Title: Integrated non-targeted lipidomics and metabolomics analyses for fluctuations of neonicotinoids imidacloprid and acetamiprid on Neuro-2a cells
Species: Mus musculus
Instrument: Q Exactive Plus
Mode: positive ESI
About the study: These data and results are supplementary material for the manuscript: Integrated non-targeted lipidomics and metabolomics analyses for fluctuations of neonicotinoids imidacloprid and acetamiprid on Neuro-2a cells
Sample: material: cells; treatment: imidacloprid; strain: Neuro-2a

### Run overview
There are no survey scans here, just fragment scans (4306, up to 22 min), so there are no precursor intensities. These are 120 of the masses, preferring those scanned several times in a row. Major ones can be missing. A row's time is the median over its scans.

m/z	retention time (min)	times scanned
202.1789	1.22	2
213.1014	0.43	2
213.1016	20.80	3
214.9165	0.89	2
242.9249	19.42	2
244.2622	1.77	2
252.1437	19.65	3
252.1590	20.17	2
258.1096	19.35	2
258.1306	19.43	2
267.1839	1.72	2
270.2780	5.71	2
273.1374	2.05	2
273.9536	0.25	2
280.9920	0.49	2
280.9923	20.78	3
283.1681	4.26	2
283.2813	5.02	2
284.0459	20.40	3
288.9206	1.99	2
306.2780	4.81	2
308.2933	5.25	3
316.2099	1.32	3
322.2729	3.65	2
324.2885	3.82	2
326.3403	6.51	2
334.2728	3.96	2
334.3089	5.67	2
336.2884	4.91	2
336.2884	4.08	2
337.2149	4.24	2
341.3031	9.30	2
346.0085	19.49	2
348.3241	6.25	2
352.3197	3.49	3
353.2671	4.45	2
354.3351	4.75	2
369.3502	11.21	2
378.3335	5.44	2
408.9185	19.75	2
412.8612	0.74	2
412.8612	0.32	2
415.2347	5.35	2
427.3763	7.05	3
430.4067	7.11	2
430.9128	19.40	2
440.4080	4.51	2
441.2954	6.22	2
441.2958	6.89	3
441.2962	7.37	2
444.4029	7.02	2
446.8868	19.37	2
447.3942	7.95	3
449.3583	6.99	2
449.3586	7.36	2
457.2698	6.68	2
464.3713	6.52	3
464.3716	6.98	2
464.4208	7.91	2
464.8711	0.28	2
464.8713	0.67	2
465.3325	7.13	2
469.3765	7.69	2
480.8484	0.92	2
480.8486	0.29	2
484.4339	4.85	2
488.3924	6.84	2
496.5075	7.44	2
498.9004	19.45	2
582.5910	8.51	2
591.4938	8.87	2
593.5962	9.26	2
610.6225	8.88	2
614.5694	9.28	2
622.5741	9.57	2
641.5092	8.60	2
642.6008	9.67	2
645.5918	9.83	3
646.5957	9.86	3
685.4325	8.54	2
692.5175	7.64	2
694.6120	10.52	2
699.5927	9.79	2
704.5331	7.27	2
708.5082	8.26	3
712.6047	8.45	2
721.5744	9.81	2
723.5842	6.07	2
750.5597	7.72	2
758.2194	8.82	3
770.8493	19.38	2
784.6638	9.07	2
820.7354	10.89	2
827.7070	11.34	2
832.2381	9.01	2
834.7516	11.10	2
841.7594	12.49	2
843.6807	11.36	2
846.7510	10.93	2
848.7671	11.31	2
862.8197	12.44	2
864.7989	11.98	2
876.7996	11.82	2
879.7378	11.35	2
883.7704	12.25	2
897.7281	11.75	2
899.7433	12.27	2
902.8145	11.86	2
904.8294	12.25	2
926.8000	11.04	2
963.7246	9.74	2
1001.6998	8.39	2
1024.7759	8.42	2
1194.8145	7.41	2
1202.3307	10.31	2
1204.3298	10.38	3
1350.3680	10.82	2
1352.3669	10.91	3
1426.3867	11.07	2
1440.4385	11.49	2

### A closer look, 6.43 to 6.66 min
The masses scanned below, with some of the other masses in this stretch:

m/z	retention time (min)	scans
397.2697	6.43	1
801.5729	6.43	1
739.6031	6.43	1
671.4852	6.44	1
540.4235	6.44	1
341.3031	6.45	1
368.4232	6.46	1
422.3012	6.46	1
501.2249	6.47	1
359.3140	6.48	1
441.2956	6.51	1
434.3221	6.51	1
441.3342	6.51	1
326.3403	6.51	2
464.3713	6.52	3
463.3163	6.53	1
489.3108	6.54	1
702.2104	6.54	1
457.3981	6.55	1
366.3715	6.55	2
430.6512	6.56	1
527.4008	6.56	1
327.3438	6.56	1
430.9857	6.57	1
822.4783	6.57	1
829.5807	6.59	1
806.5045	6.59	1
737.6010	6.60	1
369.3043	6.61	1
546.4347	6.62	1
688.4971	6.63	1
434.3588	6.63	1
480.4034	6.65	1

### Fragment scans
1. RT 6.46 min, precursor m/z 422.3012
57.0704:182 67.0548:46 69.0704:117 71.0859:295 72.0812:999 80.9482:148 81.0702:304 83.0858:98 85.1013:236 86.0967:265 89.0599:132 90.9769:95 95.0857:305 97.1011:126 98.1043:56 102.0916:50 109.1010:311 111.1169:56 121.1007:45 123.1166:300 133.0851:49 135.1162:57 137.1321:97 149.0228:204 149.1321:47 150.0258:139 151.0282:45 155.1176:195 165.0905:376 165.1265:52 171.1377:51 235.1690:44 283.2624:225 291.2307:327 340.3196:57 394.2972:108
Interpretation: Best ion formula, uncertain: C23H45KNO3+. This ion alone may not settle the call. Estimated probability 0.83.
Fragment ions:
57.0704: C4H9+
67.0548: C5H7+
69.0704: C5H9+
71.0859: C5H11+
72.0812: C4H10N+
81.0702: C6H9+
83.0858: C6H11+
85.1013: C6H13+
86.0967: C5H12N+
95.0857: C7H11+
97.1011: C7H13+
102.0916: C5H12NO+
109.1010: C8H13+
111.1169: C8H15+
135.1162: C10H15+
137.1321: C10H17+
149.1321: C11H17+
165.0905: C10H13O2+
165.1265: C11H17O+
171.1377: C10H19O2+
283.2624: C18H35O2+
340.3196: C21H42NO2+ (C2H3KO lost)

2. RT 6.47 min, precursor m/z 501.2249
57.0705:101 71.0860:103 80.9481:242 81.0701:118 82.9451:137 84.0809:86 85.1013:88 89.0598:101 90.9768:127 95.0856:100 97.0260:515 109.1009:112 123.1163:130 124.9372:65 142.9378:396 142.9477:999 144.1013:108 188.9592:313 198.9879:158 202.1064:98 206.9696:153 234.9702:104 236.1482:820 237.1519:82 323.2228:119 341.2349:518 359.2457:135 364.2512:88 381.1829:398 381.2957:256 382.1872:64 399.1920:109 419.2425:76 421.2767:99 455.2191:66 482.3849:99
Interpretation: Low-mass fragments fit 109.1009 C8H13+, 95.0856 C7H11+, 89.0598 C4H9O2+, 85.1013 C6H13+, 84.0809 C5H10N+, 81.0701 C6H9+, 71.0860 C5H11+, 57.0705 C4H9+.

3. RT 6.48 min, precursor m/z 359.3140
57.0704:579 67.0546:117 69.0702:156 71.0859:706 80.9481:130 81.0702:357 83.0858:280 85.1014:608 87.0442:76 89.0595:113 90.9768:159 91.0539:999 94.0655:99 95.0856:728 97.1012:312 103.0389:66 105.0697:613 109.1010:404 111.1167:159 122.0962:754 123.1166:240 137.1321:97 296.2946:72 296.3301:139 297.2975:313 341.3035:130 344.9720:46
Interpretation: Probably MG 18:0, C21H42O4, as [M+H]+. Estimated probability 0.83.
Fragment ions:
57.0704: C4H9+
67.0546: C5H7+
69.0702: C5H9+
71.0859: C5H11+
81.0702: C6H9+
83.0858: C6H11+
85.1014: C6H13+
87.0442: C4H7O2+
91.0539: C7H7+
95.0856: C7H11+
97.1012: C7H13+
103.0389: C4H7O3+
105.0697: C8H9+
109.1010: C8H13+
111.1167: C8H15+
137.1321: C10H17+
341.3035: C21H41O3+ (H2O lost)

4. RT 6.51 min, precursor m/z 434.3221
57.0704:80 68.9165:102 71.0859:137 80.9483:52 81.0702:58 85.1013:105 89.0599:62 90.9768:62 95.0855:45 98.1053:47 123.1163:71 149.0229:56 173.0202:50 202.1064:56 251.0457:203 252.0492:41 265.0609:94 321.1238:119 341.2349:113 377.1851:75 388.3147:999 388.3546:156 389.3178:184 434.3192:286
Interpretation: Low-mass fragments fit 89.0599 C4H9O2+, 85.1013 C6H13+, 81.0702 C6H9+, 71.0859 C5H11+, 57.0704 C4H9+.

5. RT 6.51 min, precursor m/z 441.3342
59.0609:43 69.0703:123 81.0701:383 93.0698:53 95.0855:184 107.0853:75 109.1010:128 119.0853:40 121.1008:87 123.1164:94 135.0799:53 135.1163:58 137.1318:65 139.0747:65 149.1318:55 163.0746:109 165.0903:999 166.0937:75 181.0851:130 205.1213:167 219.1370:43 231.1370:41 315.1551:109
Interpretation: Likely formula C29H44O3 ([M+H]+, ion C29H45O3+). Estimated probability 0.79. Likely class: Prenol lipids.
Candidates for C29H44O3 [M+H]+, with the chance of each:
Vatiquinone, CC(C)=CCCC(C)=CCCC(C)=CCCC(C)(O)CCC1=C(C)C(=O)C(C)=C(C)C1=O 41%
13'-hydroxy-alpha-tocotrienol, CC(=CCCC(C)=CCCC(C)=CCCC1(C)CCc2c(C)c(O)c(C)c(C)c2O1)CO 13%
CC(C)=CCCC(C)=CCCC(C)=CCCC1(C)CCc2c(CO)c(O)c(C)c(C)c2O1 6%
other 40%
Fragment ions:
69.0703: C5H9+
81.0701: C6H9+
93.0698: C7H9+
95.0855: C7H11+
107.0853: C8H11+
109.1010: C8H13+
119.0853: C9H11+
135.0799: C9H11O+
135.1163: C10H15+
137.1318: C10H17+
139.0747: C8H11O2+
149.1318: C11H17+
163.0746: C10H11O2+
165.0903: C10H13O2+
181.0851: C10H13O3+
205.1213: C13H17O2+
219.1370: C14H19O2+
231.1370: C15H19O2+

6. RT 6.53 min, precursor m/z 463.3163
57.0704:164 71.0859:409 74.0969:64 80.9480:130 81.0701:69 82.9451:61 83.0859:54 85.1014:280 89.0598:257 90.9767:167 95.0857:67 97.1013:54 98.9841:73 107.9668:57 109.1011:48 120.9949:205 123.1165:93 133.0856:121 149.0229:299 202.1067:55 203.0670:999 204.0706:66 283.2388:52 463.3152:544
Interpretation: Comes out with scan 5, and the two masses fit one molecule, C29H44O3, as [M+H]+ there and [M+Na]+ here. That would make the ion C29H44NaO3+.
Fragment ions:
57.0704: C4H9+
71.0859: C5H11+
81.0701: C6H9+
83.0859: C6H11+
85.1014: C6H13+
95.0857: C7H11+
97.1013: C7H13+
109.1011: C8H13+
149.0229: C8H5O3+
203.0670: C10H12NaO3+
463.3152: precursor

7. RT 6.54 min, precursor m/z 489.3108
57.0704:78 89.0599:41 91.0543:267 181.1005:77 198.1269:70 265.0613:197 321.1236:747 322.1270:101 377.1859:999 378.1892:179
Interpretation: Likely formula C29H45O4P ([M+H]+, ion C29H46O4P+). Estimated probability 0.89. Likely class: Organic phosphoric acids and derivatives. A better scan would help confirm this.
Fragment ions:
57.0704: C4H9+
91.0543: C7H7+
181.1005: C14H13+
265.0613: C13H14O4P+
321.1236: C17H22O4P+
377.1859: C21H30O4P+

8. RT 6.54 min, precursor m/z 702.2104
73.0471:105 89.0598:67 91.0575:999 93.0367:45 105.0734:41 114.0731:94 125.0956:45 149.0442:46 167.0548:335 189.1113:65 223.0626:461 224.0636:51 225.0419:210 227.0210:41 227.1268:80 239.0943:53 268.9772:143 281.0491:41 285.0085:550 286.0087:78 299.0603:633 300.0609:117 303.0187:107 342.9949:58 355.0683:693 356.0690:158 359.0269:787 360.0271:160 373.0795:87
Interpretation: Likely siloxane background ion. Estimated probability 0.95.

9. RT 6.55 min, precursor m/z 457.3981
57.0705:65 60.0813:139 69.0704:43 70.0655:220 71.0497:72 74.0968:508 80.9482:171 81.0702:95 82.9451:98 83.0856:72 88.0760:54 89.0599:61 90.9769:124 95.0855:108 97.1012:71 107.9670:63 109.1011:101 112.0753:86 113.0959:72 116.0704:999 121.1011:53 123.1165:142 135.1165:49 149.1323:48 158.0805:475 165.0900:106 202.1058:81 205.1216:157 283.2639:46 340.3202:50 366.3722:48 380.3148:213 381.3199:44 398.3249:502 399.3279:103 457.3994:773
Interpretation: Mass differences fit C3H9N to 398.3249. Low-mass fragments fit 116.0704 C5H10NO2+, 109.1011 C8H13+, 97.1012 C7H13+, 95.0855 C7H11+, 89.0599 C4H9O2+, 88.0760 C4H10NO+, 83.0856 C6H11+, 81.0702 C6H9+, 74.0968 C4H12N+, 71.0497 C4H7O+, 70.0655 C4H8N+, 60.0813 C3H10N+, 57.0705 C4H9+. Often a marker: 70.0655 (proline immonium); isomers are possible. Formula candidates: C26H53N2O4+, score 0.39.

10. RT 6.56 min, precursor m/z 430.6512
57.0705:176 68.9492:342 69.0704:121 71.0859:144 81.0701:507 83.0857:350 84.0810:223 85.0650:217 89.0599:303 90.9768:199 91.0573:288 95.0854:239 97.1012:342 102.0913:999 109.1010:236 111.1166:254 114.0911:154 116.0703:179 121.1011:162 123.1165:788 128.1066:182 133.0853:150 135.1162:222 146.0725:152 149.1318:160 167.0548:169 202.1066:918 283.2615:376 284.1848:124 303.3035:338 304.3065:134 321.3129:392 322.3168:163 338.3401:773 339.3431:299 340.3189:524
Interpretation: Low-mass fragments fit 149.1318 C11H17+, 135.1162 C10H15+, 116.0703 C5H10NO2+, 111.1166 C8H15+, 109.1010 C8H13+, 97.1012 C7H13+, 95.0854 C7H11+, 89.0599 C4H9O2+, 85.0650 C5H9O+, 84.0810 C5H10N+, 83.0857 C6H11+, 81.0701 C6H9+, 71.0859 C5H11+, 69.0704 C5H9+, 57.0705 C4H9+. Often a marker: 89.0599 (polyethylene glycol unit), 84.0810 (lysine or pipecolate immonium); isomers are possible.

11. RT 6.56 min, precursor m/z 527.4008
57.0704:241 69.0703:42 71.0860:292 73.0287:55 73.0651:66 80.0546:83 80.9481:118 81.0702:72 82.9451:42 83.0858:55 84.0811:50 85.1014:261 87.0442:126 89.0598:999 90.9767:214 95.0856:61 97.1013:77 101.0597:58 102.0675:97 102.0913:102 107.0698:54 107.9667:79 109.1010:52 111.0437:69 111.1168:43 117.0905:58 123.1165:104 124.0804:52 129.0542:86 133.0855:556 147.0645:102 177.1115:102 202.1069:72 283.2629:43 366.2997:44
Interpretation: Low-mass fragments fit 109.1010 C8H13+, 107.0698 C4H11O3+, 102.0913 C5H12NO+, 101.0597 C5H9O2+, 97.1013 C7H13+, 95.0856 C7H11+, 89.0598 C4H9O2+, 87.0442 C4H7O2+, 85.1014 C6H13+, 83.0858 C6H11+, 81.0702 C6H9+, 73.0651 C4H9O+, 73.0287 C3H5O2+, 71.0860 C5H11+, 57.0704 C4H9+. Often a marker: 89.0598 (polyethylene glycol unit); isomers are possible.

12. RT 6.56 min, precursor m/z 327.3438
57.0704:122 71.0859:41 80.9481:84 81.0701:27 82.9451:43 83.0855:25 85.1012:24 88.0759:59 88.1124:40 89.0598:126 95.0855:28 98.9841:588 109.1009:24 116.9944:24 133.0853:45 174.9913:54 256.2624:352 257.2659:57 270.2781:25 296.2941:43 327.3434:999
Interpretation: Low-mass fragments fit 89.0598 C4H9O2+, 88.1124 C5H14N+, 88.0759 C4H10NO+, 71.0859 C5H11+, 57.0704 C4H9+. Often a marker: 89.0598 (polyethylene glycol unit); isomers are possible.

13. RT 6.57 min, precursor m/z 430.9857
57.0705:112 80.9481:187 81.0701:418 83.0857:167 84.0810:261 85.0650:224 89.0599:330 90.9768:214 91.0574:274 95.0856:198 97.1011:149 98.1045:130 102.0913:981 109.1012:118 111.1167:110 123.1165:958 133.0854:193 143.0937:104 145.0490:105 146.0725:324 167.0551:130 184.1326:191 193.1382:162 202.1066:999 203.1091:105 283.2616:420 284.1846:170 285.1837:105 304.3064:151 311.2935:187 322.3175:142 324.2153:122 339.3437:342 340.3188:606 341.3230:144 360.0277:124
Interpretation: Low-mass fragments fit 111.1167 C8H15+, 109.1012 C8H13+, 102.0913 C5H12NO+, 97.1011 C7H13+, 95.0856 C7H11+, 89.0599 C4H9O2+, 85.0650 C5H9O+, 84.0810 C5H10N+, 83.0857 C6H11+, 81.0701 C6H9+, 57.0705 C4H9+. Often a marker: 89.0599 (polyethylene glycol unit), 84.0810 (lysine or pipecolate immonium); isomers are possible.

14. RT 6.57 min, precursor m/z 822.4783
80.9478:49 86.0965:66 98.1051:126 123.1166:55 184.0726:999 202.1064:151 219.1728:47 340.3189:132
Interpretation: Low-mass fragments fit 86.0965 C5H12N+.

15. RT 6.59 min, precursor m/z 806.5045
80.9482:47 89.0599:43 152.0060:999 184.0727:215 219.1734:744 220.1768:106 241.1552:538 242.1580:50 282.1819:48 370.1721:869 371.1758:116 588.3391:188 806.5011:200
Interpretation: [M+Na]+ of C48H69N3O6; best candidate, uncertain: Irganox 3114, CC(C)(C)c1cc(Cn2c(=O)n(Cc3cc(C(C)(C)C)c(O)c(C(C)(C)C)c3)c(=O)n(Cc3cc(C(C)(C)C)c(O)c(C(C)(C)C)c3)c2=O)cc(C(C)(C)C)c1O. Estimated probability 0.68. Likely class: Benzene and substituted derivatives.
Candidates for C48H69N3O6 [M+Na]+, with the chance of each:
Irganox 3114, CC(C)(C)c1cc(Cn2c(=O)n(Cc3cc(C(C)(C)C)c(O)c(C(C)(C)C)c3)c(=O)n(Cc3cc(C(C)(C)C)c(O)c(C(C)(C)C)c3)c2=O)cc(C(C)(C)C)c1O 68%
other 32%
Fragment ions:
152.0060: C3H3N3NaO3+
219.1734: C15H23O+
370.1721: C18H25N3NaO4+
588.3391: C33H47N3NaO5+
806.5011: precursor

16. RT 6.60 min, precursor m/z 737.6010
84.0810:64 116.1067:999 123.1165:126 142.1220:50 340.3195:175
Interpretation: Formula candidates: C43H81N2O7+, score 0.58. Assuming C43H81N2O7+: fragment formulas: 340.3195 C21H42NO2+, 142.1220 C8H16NO+, 116.1067 C6H14NO+, 84.0810 C5H10N+.

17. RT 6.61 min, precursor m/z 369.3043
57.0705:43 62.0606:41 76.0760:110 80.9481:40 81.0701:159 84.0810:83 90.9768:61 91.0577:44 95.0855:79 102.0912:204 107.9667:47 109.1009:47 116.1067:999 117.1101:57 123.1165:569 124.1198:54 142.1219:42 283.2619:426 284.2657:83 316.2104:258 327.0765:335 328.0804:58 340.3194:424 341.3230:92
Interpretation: Low-mass fragments fit 95.0855 C7H11+, 84.0810 C5H10N+, 81.0701 C6H9+, 76.0760 C3H10NO+.

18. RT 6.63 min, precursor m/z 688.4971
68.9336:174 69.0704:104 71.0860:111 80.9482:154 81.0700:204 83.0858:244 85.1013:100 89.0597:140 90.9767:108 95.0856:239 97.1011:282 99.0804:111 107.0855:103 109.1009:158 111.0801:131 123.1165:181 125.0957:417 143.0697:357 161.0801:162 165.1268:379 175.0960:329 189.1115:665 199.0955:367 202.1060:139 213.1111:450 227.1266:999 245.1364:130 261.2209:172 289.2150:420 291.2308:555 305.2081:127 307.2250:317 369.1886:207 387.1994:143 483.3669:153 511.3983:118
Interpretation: Best ion formula, uncertain: C37H70NO10+. The call may need more than this one scan. Estimated probability 0.59.
Fragment ions:
69.0704: C5H9+
71.0860: C5H11+
81.0700: C6H9+
83.0858: C6H11+
85.1013: C6H13+
95.0856: C7H11+
97.1011: C7H13+
99.0804: C6H11O+
107.0855: C8H11+
109.1009: C8H13+
111.0801: C7H11O+
125.0957: C8H13O+
143.0697: C7H11O3+
161.0801: C7H13O4+
165.1268: C11H17O+
175.0960: C8H15O4+
189.1115: C9H17O4+
199.0955: C10H15O4+
213.1111: C11H17O4+
227.1266: C12H19O4+
261.2209: C18H29O+
289.2150: C19H29O2+
291.2308: C19H31O2+
307.2250: C19H31O3+
369.1886: C19H29O7+
387.1994: C19H31O8+
483.3669: C28H51O6+
511.3983: C30H55O6+

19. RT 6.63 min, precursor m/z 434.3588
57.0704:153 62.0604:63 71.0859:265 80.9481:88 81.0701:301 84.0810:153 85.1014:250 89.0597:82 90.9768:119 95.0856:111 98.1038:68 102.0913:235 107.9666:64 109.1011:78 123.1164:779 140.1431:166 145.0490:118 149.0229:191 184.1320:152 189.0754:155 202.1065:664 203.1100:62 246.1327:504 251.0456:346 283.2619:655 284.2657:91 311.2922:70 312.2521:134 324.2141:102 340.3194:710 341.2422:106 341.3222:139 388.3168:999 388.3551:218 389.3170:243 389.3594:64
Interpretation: Mass differences fit CH2O2 to 388.3551, C2H6O to 388.3168. Low-mass fragments fit 140.1431 C9H18N+, 109.1011 C8H13+, 102.0913 C5H12NO+, 95.0856 C7H11+, 89.0597 C4H9O2+, 85.1014 C6H13+, 84.0810 C5H10N+, 81.0701 C6H9+, 71.0859 C5H11+, 62.0604 C2H8NO+, 57.0704 C4H9+. Often a marker: 84.0810 (lysine or pipecolate immonium); isomers are possible.

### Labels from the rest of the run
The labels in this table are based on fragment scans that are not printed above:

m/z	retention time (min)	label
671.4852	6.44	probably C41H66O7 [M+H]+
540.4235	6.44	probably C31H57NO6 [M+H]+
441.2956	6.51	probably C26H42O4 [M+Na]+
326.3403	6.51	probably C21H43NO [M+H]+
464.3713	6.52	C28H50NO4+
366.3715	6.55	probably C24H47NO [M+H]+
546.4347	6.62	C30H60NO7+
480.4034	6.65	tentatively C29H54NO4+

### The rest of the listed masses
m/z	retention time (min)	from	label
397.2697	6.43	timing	probably [M+K]+ of the molecule that gives 359.3140 (likely MG 18:0)
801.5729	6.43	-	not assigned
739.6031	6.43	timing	probably [2M+Na]+ of the molecule that gives 359.3140 (likely MG 18:0)
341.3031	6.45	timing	probably [M+H-H2O]+ of the molecule that gives 359.3140 (likely MG 18:0)
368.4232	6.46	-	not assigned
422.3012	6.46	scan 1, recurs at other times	tentatively C23H45KNO3+ (perhaps background, or a peak's tail)
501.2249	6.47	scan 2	not assigned
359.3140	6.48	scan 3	likely MG 18:0, C21H42O4 [M+H]+
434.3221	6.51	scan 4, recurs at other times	not assigned (perhaps background, or a peak's tail)
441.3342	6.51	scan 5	probably C29H44O3 [M+H]+
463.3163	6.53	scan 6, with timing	probably [M+Na]+ of the molecule that gives 441.3342 (C29H44O3)
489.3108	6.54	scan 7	probably C29H45O4P [M+H]+
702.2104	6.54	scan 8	probably a siloxane background ion
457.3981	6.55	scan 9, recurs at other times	not assigned (perhaps background, or a peak's tail)
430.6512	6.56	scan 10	not assigned
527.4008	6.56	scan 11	not assigned
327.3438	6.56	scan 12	not assigned
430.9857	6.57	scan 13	not assigned
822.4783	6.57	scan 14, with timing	probably [M+K]+ of the molecule that gives 806.5045 (tentatively Irganox 3114), usually a lab contaminant
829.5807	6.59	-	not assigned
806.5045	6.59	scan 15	tentatively Irganox 3114, C48H69N3O6 [M+Na]+, usually a lab contaminant
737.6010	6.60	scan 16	not assigned
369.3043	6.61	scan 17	not assigned
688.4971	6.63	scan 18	tentatively C37H70NO10+
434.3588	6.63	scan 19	not assigned

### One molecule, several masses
- At 6.48 min, 4 masses probably come from one molecule, likely MG 18:0 (C21H42O4): 359.3140 [M+H]+, 397.2697 [M+K]+, 341.3031 [M+H-H2O]+ and 739.6031 [2M+Na]+.
- At 6.51 min, 2 masses probably come from one molecule, C29H44O3: 441.3342 [M+H]+ and 463.3163 [M+Na]+.
- At 6.59 min, 2 masses probably come from one molecule, tentatively Irganox 3114 (C48H69N3O6), usually a lab contaminant: 806.5045 [M+Na]+ and 822.4783 [M+K]+.